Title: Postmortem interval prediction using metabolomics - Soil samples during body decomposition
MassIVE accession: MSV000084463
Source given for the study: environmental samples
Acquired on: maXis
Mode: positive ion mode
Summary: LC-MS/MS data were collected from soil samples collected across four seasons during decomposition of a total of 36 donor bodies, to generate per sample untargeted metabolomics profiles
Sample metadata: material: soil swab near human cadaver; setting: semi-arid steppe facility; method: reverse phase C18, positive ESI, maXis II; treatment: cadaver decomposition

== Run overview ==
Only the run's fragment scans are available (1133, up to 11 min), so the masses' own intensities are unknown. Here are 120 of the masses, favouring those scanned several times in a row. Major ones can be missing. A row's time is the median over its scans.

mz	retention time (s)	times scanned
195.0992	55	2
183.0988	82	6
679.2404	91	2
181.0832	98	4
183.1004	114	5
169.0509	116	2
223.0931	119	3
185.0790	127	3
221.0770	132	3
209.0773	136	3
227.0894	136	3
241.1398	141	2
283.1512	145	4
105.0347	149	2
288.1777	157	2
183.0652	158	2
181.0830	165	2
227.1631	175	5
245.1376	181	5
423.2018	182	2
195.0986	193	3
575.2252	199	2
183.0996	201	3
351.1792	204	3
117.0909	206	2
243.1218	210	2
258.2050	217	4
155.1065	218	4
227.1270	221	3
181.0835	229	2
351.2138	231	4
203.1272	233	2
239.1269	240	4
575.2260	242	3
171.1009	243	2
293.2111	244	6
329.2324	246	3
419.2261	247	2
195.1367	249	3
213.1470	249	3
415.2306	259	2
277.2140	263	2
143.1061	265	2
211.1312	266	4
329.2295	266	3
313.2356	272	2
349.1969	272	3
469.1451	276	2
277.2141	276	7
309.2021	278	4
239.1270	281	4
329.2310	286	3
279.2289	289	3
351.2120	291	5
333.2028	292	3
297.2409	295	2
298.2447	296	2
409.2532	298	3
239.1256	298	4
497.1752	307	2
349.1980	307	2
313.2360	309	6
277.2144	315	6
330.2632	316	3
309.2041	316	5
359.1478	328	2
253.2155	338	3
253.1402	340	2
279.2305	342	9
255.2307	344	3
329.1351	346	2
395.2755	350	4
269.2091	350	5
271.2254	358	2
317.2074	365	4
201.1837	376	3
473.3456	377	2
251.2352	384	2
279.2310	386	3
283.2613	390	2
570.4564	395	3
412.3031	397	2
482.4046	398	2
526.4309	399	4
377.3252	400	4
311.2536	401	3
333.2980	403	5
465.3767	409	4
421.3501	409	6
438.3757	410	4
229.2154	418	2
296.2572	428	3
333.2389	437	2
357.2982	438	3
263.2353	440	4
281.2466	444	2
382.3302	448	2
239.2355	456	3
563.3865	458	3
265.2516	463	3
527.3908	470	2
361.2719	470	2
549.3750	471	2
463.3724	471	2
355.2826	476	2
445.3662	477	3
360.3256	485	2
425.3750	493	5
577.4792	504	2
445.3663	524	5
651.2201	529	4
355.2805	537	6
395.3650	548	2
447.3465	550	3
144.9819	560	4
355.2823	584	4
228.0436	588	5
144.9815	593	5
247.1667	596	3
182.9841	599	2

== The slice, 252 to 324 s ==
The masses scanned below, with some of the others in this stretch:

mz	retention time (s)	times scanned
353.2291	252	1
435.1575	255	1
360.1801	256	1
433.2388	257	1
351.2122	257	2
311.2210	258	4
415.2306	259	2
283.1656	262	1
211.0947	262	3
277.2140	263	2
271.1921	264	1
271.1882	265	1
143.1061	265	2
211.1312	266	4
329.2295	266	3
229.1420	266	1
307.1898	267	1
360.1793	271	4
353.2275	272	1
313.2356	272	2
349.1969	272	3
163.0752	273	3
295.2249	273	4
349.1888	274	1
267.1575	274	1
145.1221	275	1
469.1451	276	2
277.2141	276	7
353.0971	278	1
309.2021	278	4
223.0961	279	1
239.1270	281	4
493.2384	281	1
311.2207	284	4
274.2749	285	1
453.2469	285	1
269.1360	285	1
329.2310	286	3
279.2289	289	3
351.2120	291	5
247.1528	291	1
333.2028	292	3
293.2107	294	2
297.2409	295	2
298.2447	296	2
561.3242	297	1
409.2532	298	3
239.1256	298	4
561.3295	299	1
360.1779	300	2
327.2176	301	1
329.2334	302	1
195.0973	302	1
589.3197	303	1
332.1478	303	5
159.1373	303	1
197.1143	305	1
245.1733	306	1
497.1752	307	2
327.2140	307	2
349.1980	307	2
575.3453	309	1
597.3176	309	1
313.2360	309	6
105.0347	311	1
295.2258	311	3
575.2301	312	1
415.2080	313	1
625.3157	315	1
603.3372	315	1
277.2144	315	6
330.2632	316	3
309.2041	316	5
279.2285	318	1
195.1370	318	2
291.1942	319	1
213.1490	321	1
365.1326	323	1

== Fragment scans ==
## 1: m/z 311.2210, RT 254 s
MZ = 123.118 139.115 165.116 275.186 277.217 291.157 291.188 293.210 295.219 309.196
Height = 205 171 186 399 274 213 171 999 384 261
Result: Best ion formula, uncertain: C18H31O4+. A better scan would help confirm this. Some main peaks are unassigned, so the spectrum may be mixed.

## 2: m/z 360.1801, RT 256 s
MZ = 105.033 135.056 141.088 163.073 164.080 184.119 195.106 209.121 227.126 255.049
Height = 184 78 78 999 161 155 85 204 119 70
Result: Best ion formula, uncertain: C20H26NO5+. Some main peaks are unassigned, so the spectrum may be mixed.

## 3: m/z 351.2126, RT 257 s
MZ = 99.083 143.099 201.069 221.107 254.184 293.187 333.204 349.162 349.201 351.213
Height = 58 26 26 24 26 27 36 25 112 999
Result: Best ion formula, uncertain: C18H32NaO5+. Another ion of the same compound would help confirm this.

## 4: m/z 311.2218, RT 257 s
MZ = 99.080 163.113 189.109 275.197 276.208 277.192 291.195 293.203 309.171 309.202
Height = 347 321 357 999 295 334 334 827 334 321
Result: Best ion formula, uncertain: C18H31O4+. A better scan would help confirm this. Some main peaks are unassigned, so the spectrum may be mixed.

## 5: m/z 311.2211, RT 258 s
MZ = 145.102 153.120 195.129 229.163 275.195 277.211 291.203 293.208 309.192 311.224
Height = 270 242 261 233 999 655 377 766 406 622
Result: Ion formula C18H31O4+; adduct and structure open. A better scan would help confirm this. Some main peaks are unassigned, so the spectrum may be mixed.

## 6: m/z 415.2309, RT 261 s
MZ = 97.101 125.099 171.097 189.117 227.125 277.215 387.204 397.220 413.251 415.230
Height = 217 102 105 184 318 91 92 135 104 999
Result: Ion formula C21H35O8+; adduct and structure open. Another ion of the same compound would help confirm this.

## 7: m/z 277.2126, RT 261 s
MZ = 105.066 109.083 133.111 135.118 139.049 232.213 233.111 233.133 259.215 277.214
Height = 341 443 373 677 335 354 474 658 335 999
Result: Best ion formula, uncertain: C18H29O2+. A better scan would help confirm this. Some main peaks are unassigned, so the spectrum may be mixed.

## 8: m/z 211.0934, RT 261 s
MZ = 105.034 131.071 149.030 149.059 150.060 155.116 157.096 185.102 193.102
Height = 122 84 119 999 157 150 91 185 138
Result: Likely 2-(2-Hydroxyethoxy)ethyl benzoate, O=C(OCCOCCO)c1ccccc1 (C11H14O4, [M+H]+). A better scan would help confirm this. Estimated probability 0.75.
Peak formulas, by exact mass:
  105.034: C7H5O+ benzoyl
  131.071: C6H11O3+
  149.059: C9H9O2+
Candidates for C11H14O4 [M+H]+, with the chance of each:
  2-(2-Hydroxyethoxy)ethyl benzoate, O=C(OCCOCCO)c1ccccc1: 0.75
  something else: 0.25

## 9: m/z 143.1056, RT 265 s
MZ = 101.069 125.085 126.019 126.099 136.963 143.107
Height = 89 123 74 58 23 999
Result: Best ion formula, uncertain: C8H15O2+. A better scan would help confirm this.

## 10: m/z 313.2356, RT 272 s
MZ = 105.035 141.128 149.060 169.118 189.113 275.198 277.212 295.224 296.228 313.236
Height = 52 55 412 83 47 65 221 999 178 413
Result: Ion formula C18H33O4+; adduct and structure open. Estimated probability 1.00.
Peak formulas, by exact mass:
  105.035: C7H5O+
  141.128: C9H17O+
  149.060: C9H9O2+
  189.113: C9H17O4+
  295.224: C18H31O3+
  313.236: precursor

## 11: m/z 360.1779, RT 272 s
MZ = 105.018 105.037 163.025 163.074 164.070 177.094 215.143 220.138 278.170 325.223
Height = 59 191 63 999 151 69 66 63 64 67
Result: Best ion formula, uncertain: C20H26NO5+. A better scan would help confirm this. Estimated probability 0.80.
Peak formulas, by exact mass:
  105.018: C3H5O4+
  163.074: C10H11O2+
  164.070: C9H10NO2+
  215.143: C15H19O+

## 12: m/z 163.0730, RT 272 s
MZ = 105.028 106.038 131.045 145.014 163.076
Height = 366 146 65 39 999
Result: Ion formula C10H11O2+; adduct and structure open. A better scan would help confirm this.

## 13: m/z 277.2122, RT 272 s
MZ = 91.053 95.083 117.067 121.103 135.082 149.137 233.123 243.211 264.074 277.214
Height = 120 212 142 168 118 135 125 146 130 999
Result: Best ion formula, uncertain: C18H29O2+. A better scan would help confirm this.

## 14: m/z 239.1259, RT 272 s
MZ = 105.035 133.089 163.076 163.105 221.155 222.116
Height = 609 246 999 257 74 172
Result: Ion C13H19O4+, likely [M+H]+ of C13H18O4; structure open. Estimated probability 0.93. Likely class: Benzene and substituted derivatives.
Peak formulas, by exact mass:
  105.035: C7H5O+
  163.076: C10H11O2+

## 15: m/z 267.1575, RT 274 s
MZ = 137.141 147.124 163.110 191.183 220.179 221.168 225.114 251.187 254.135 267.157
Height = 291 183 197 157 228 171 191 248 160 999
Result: Best ion formula, uncertain: C15H23O4+. A better scan would help confirm this.

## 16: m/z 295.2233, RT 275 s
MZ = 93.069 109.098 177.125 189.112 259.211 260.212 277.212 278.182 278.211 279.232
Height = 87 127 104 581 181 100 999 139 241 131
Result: Best ion formula, uncertain: C18H31O3+. A better scan would help confirm this.

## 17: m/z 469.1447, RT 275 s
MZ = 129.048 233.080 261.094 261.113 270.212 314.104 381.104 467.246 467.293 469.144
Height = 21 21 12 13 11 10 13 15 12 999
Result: Ion formula C23H26NaO9+; adduct and structure open. Another ion of the same compound would help confirm this.

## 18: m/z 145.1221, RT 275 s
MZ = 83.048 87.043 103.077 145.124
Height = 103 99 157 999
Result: Ion C8H17O2+, likely [M+H]+ of C8H16O2; structure open. Estimated probability 0.82.
Peak formulas, by exact mass:
  83.048: C5H7O+
  87.043: C4H7O2+
  145.124: precursor
Candidates for C8H16O2 [M+H]+, with the chance of each:
  Isopropyl isovalerate, CC(C)CC(=O)OC(C)C: 0.25
  Propyl isovalerate, CCCOC(=O)CC(C)C: 0.13
  Valeraldehyde propyleneglycol acetal, CCCCC1OCC(C)O1: 0.11
  Methyl heptanoate, CCCCCCC(=O)OC: 0.09
  something else: 0.42

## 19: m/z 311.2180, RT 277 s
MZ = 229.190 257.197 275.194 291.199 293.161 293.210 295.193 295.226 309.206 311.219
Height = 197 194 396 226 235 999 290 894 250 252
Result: Best ion formula, uncertain: C18H31O4+. A better scan would help confirm this. Some main peaks are unassigned, so the spectrum may be mixed.

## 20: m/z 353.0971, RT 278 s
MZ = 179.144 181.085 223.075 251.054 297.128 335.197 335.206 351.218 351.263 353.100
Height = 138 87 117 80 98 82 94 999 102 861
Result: Ion formula C18H18NaO6+; adduct and structure open. Another ion of the same compound would help confirm this.

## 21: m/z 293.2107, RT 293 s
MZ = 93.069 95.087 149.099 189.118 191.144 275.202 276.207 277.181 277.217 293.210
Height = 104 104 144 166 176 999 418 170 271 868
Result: Ion formula C18H29O3+; adduct and structure open. Estimated probability 0.95.
Peak formulas, by exact mass:
  93.069: C7H9+
  95.087: C7H11+
  191.144: C13H19O+
  275.202: C18H27O2+
  277.181: C17H25O3+
  293.210: precursor

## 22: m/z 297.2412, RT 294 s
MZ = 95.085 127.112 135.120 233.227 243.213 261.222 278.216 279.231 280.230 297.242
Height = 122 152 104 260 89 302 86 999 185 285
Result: Ion formula C18H33O3+; adduct and structure open. Estimated probability 1.00.
Peak formulas, by exact mass:
  95.085: C7H11+
  127.112: C8H15O+
  233.227: C17H29+
  243.213: C18H27+
  261.222: C18H29O+
  279.231: C18H31O2+
  297.242: precursor

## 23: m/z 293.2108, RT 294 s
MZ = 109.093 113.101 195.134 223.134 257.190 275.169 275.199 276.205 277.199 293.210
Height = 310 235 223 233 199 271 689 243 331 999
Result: Best ion formula, uncertain: C18H29O3+. Some main peaks are unassigned, so the spectrum may be mixed.

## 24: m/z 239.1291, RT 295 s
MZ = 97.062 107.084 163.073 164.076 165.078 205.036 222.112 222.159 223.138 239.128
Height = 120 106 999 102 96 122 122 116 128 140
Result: Ion formula C13H19O4+; adduct and structure open. A better scan would help confirm this. Some main peaks are unassigned, so the spectrum may be mixed.

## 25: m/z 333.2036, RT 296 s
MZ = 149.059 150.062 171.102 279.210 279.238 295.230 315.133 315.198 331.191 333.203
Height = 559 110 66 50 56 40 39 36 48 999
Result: Best ion formula, uncertain: C20H29O4+. Estimated probability 0.54.
Peak formulas, by exact mass:
  149.059: C9H9O2+
  171.102: C9H15O3+
  315.198: C20H27O3+
  333.203: precursor

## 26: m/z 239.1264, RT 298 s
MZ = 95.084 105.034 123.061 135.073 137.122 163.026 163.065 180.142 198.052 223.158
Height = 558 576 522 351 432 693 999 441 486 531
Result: Ion formula C13H19O4+; adduct and structure open. A better scan would help confirm this. Some main peaks are unassigned, so the spectrum may be mixed.

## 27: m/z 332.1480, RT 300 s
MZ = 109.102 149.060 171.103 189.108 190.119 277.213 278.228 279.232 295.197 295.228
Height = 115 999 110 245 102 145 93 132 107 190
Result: Best ion formula, uncertain: C18H22NO5+. Estimated probability 0.59.
Peak formulas, by exact mass:
  109.102: C8H13+
  149.060: C9H9O2+
  171.103: C9H15O3+

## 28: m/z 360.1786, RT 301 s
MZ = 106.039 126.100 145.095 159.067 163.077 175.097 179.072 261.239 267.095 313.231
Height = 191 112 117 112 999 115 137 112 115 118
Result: Best ion formula, uncertain: C20H26NO5+. Estimated probability 0.54.
Peak formulas, by exact mass:
  159.067: C7H11O4+
  163.077: C10H11O2+
  175.097: C8H15O4+
  179.072: C10H11O3+

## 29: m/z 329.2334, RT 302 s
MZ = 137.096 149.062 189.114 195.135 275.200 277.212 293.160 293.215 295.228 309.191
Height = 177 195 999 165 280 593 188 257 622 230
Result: Best ion formula, uncertain: C18H33O5+. Another ion of the same compound would help confirm this. Some main peaks are unassigned, so the spectrum may be mixed.

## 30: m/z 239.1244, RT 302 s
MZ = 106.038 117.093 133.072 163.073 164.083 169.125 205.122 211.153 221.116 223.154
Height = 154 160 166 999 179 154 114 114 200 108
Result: Ion C13H19O4+, likely [M+H]+ of C13H18O4; structure open. Estimated probability 0.90. Likely class: Benzene and substituted derivatives. A better scan would help confirm this.
Peak formulas, by exact mass:
  163.073: C10H11O2+
  221.116: C13H17O3+
Candidates for C13H18O4 [M+H]+, with the chance of each:
  1-(2-hydroxypropoxy)propan-2-yl benzoate, CC(O)COCC(C)OC(=O)c1ccccc1: 0.29
  3-(3-hydroxypropoxy)propyl benzoate, O=C(OCCCOCCCO)c1ccccc1: 0.10
  2-(2-hydroxypropoxy)propyl benzoate, CC(O)COC(C)COC(=O)c1ccccc1: 0.05
  1-(1-hydroxypropan-2-yloxy)propan-2-yl benzoate, CC(CO)OCC(C)OC(=O)c1ccccc1: 0.05
  2-(1-hydroxypropan-2-yloxy)propyl benzoate, CC(CO)OC(C)COC(=O)c1ccccc1: 0.03
  something else: 0.48

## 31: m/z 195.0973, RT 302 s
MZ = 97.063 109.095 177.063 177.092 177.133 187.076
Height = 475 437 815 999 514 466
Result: Best ion formula, uncertain: C9H16NaO3+. Another ion of the same compound would help confirm this.

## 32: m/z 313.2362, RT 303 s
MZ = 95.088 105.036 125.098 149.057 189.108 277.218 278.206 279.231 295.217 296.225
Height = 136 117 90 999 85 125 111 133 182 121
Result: Ion formula C18H33O4+; adduct and structure open. A better scan would help confirm this. Some main peaks are unassigned, so the spectrum may be mixed.

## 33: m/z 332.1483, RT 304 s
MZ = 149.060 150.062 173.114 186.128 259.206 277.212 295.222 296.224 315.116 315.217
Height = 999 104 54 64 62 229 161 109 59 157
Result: Best ion formula, uncertain: C18H22NO5+. Estimated probability 0.62.
Peak formulas, by exact mass:
  149.060: C9H9O2+
  186.128: C13H16N+

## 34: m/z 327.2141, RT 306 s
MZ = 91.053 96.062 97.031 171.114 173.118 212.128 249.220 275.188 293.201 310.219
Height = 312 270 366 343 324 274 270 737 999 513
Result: Ion formula C18H31O5+; adduct and structure open. A better scan would help confirm this. Some main peaks are unassigned, so the spectrum may be mixed.

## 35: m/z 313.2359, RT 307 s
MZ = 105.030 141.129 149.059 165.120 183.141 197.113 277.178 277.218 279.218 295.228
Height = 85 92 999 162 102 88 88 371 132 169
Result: Ion formula C18H33O4+; adduct and structure open. Estimated probability 0.94.
Peak formulas, by exact mass:
  141.129: C9H17O+
  149.059: C9H9O2+
  277.218: C18H29O2+
  295.228: C18H31O3+

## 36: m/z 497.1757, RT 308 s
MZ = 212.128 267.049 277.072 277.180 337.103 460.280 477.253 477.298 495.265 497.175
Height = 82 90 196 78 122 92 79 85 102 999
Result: Ion formula C25H30NaO9+; adduct and structure open. A better scan would help confirm this.

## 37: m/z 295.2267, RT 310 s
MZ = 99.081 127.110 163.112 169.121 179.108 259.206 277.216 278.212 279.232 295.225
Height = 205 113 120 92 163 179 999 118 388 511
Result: Ion formula C18H31O3+; adduct and structure open. Estimated probability 0.99.
Peak formulas, by exact mass:
  99.081: C6H11O+
  127.110: C8H15O+
  163.112: C11H15O+
  169.121: C10H17O2+
  179.108: C11H15O2+
  259.206: C18H27O+
  277.216: C18H29O2+
  295.225: precursor

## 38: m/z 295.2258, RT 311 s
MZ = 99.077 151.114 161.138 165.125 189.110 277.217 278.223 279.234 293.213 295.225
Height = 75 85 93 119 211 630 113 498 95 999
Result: Ion formula C18H31O3+; adduct and structure open.

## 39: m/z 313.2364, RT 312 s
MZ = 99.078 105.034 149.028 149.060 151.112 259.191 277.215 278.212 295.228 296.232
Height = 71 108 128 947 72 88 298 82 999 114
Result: Ion C18H33O4+, likely [M+H]+ of C18H32O4; structure open. Estimated probability 0.77.
Peak formulas, by exact mass:
  105.034: C7H5O+
  149.060: C9H9O2+
  151.112: C10H15O+
  259.191: C14H27O4+
  277.215: C18H29O2+
  295.228: C18H31O3+

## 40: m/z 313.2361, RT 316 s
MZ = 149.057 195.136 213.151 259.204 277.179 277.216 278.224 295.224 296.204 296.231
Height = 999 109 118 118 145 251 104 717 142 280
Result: Best ion formula, uncertain: C18H33O4+. Some main peaks are unassigned, so the spectrum may be mixed.

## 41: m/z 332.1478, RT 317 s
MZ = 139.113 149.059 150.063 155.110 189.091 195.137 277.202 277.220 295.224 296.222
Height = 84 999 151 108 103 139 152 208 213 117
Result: Best ion formula, uncertain: C18H22NO5+. Estimated probability 0.57.
Peak formulas, by exact mass:
  139.113: C9H15O+
  149.059: C9H9O2+
  189.091: C12H13O2+
  195.137: C12H19O2+

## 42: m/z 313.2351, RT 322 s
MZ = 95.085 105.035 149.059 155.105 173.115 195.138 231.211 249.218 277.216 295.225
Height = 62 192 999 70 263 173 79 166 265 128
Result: Best ion formula, uncertain: C18H33O4+. Estimated probability 0.85.
Peak formulas, by exact mass:
  95.085: C7H11+
  105.035: C7H5O+
  149.059: C9H9O2+
  155.105: C9H15O2+
  173.115: C9H17O3+
  195.138: C12H19O2+
  231.211: C17H27+
  277.216: C18H29O2+
  295.225: C18H31O3+

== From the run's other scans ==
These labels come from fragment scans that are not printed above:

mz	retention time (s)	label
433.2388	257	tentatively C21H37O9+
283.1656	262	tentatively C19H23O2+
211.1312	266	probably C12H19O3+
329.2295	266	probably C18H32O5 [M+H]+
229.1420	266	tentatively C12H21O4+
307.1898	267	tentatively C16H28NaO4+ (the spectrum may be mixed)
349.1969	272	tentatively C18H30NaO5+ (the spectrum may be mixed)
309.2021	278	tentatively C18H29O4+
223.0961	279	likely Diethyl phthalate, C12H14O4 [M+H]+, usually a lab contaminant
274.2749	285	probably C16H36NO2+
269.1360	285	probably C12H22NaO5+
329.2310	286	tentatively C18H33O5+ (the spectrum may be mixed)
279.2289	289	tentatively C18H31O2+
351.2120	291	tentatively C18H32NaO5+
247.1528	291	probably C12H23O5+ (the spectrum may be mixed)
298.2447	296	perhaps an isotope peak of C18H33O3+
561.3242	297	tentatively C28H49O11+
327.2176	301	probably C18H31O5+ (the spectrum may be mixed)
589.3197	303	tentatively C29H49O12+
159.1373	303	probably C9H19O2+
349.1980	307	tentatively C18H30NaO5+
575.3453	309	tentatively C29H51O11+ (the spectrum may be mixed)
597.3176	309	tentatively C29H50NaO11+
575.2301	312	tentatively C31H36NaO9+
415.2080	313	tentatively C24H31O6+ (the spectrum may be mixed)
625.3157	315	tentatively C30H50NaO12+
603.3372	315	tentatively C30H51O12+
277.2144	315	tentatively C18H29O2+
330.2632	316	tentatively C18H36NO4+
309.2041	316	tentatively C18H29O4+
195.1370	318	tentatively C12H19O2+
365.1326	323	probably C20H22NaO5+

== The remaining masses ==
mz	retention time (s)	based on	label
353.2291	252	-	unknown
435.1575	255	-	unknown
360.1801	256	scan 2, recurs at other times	tentatively C20H26NO5+ (the spectrum may be mixed) (perhaps background, or a peak's tail)
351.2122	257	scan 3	tentatively C18H32NaO5+
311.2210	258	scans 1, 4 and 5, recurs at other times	tentatively C18H31O4+ (the spectrum may be mixed) (perhaps background, or a peak's tail)
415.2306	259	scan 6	probably C21H35O8+
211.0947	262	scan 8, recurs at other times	likely 2-(2-Hydroxyethoxy)ethyl benzoate, C11H14O4 [M+H]+, usually a lab contaminant (perhaps background, or a peak's tail)
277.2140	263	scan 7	tentatively C18H29O2+ (the spectrum may be mixed)
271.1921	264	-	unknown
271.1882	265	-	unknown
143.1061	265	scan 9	tentatively C8H15O2+
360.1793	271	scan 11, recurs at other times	tentatively C20H26NO5+ (perhaps background, or a peak's tail)
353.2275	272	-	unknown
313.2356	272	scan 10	C18H33O4+
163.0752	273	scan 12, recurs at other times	probably C10H11O2+ (perhaps background, or a peak's tail)
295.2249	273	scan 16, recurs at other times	tentatively C18H31O3+ (perhaps background, or a peak's tail)
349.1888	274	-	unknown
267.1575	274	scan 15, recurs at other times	tentatively C15H23O4+ (perhaps background, or a peak's tail)
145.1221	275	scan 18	probably C8H16O2 [M+H]+
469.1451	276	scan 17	probably C23H26NaO9+
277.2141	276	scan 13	tentatively C18H29O2+
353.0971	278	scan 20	probably C18H18NaO6+
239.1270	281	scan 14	probably C13H18O4 [M+H]+
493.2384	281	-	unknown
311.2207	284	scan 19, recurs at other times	tentatively C18H31O4+ (the spectrum may be mixed) (perhaps background, or a peak's tail)
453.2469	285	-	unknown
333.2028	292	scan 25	tentatively C20H29O4+
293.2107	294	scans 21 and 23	C18H29O3+
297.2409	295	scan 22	C18H33O3+
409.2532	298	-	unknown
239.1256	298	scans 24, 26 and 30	probably C13H18O4 [M+H]+
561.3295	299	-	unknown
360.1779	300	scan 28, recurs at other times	tentatively C20H26NO5+ (perhaps background, or a peak's tail)
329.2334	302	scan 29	tentatively C18H33O5+ (the spectrum may be mixed)
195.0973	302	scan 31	tentatively C9H16NaO3+
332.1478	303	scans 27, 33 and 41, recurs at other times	tentatively C18H22NO5+ (perhaps background, or a peak's tail)
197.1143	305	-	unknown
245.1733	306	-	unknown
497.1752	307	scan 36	probably C25H30NaO9+
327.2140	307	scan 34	probably C18H31O5+ (the spectrum may be mixed)
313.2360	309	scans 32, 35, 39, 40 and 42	probably C18H32O4 [M+H]+
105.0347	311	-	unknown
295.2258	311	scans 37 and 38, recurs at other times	C18H31O3+ (perhaps background, or a peak's tail)
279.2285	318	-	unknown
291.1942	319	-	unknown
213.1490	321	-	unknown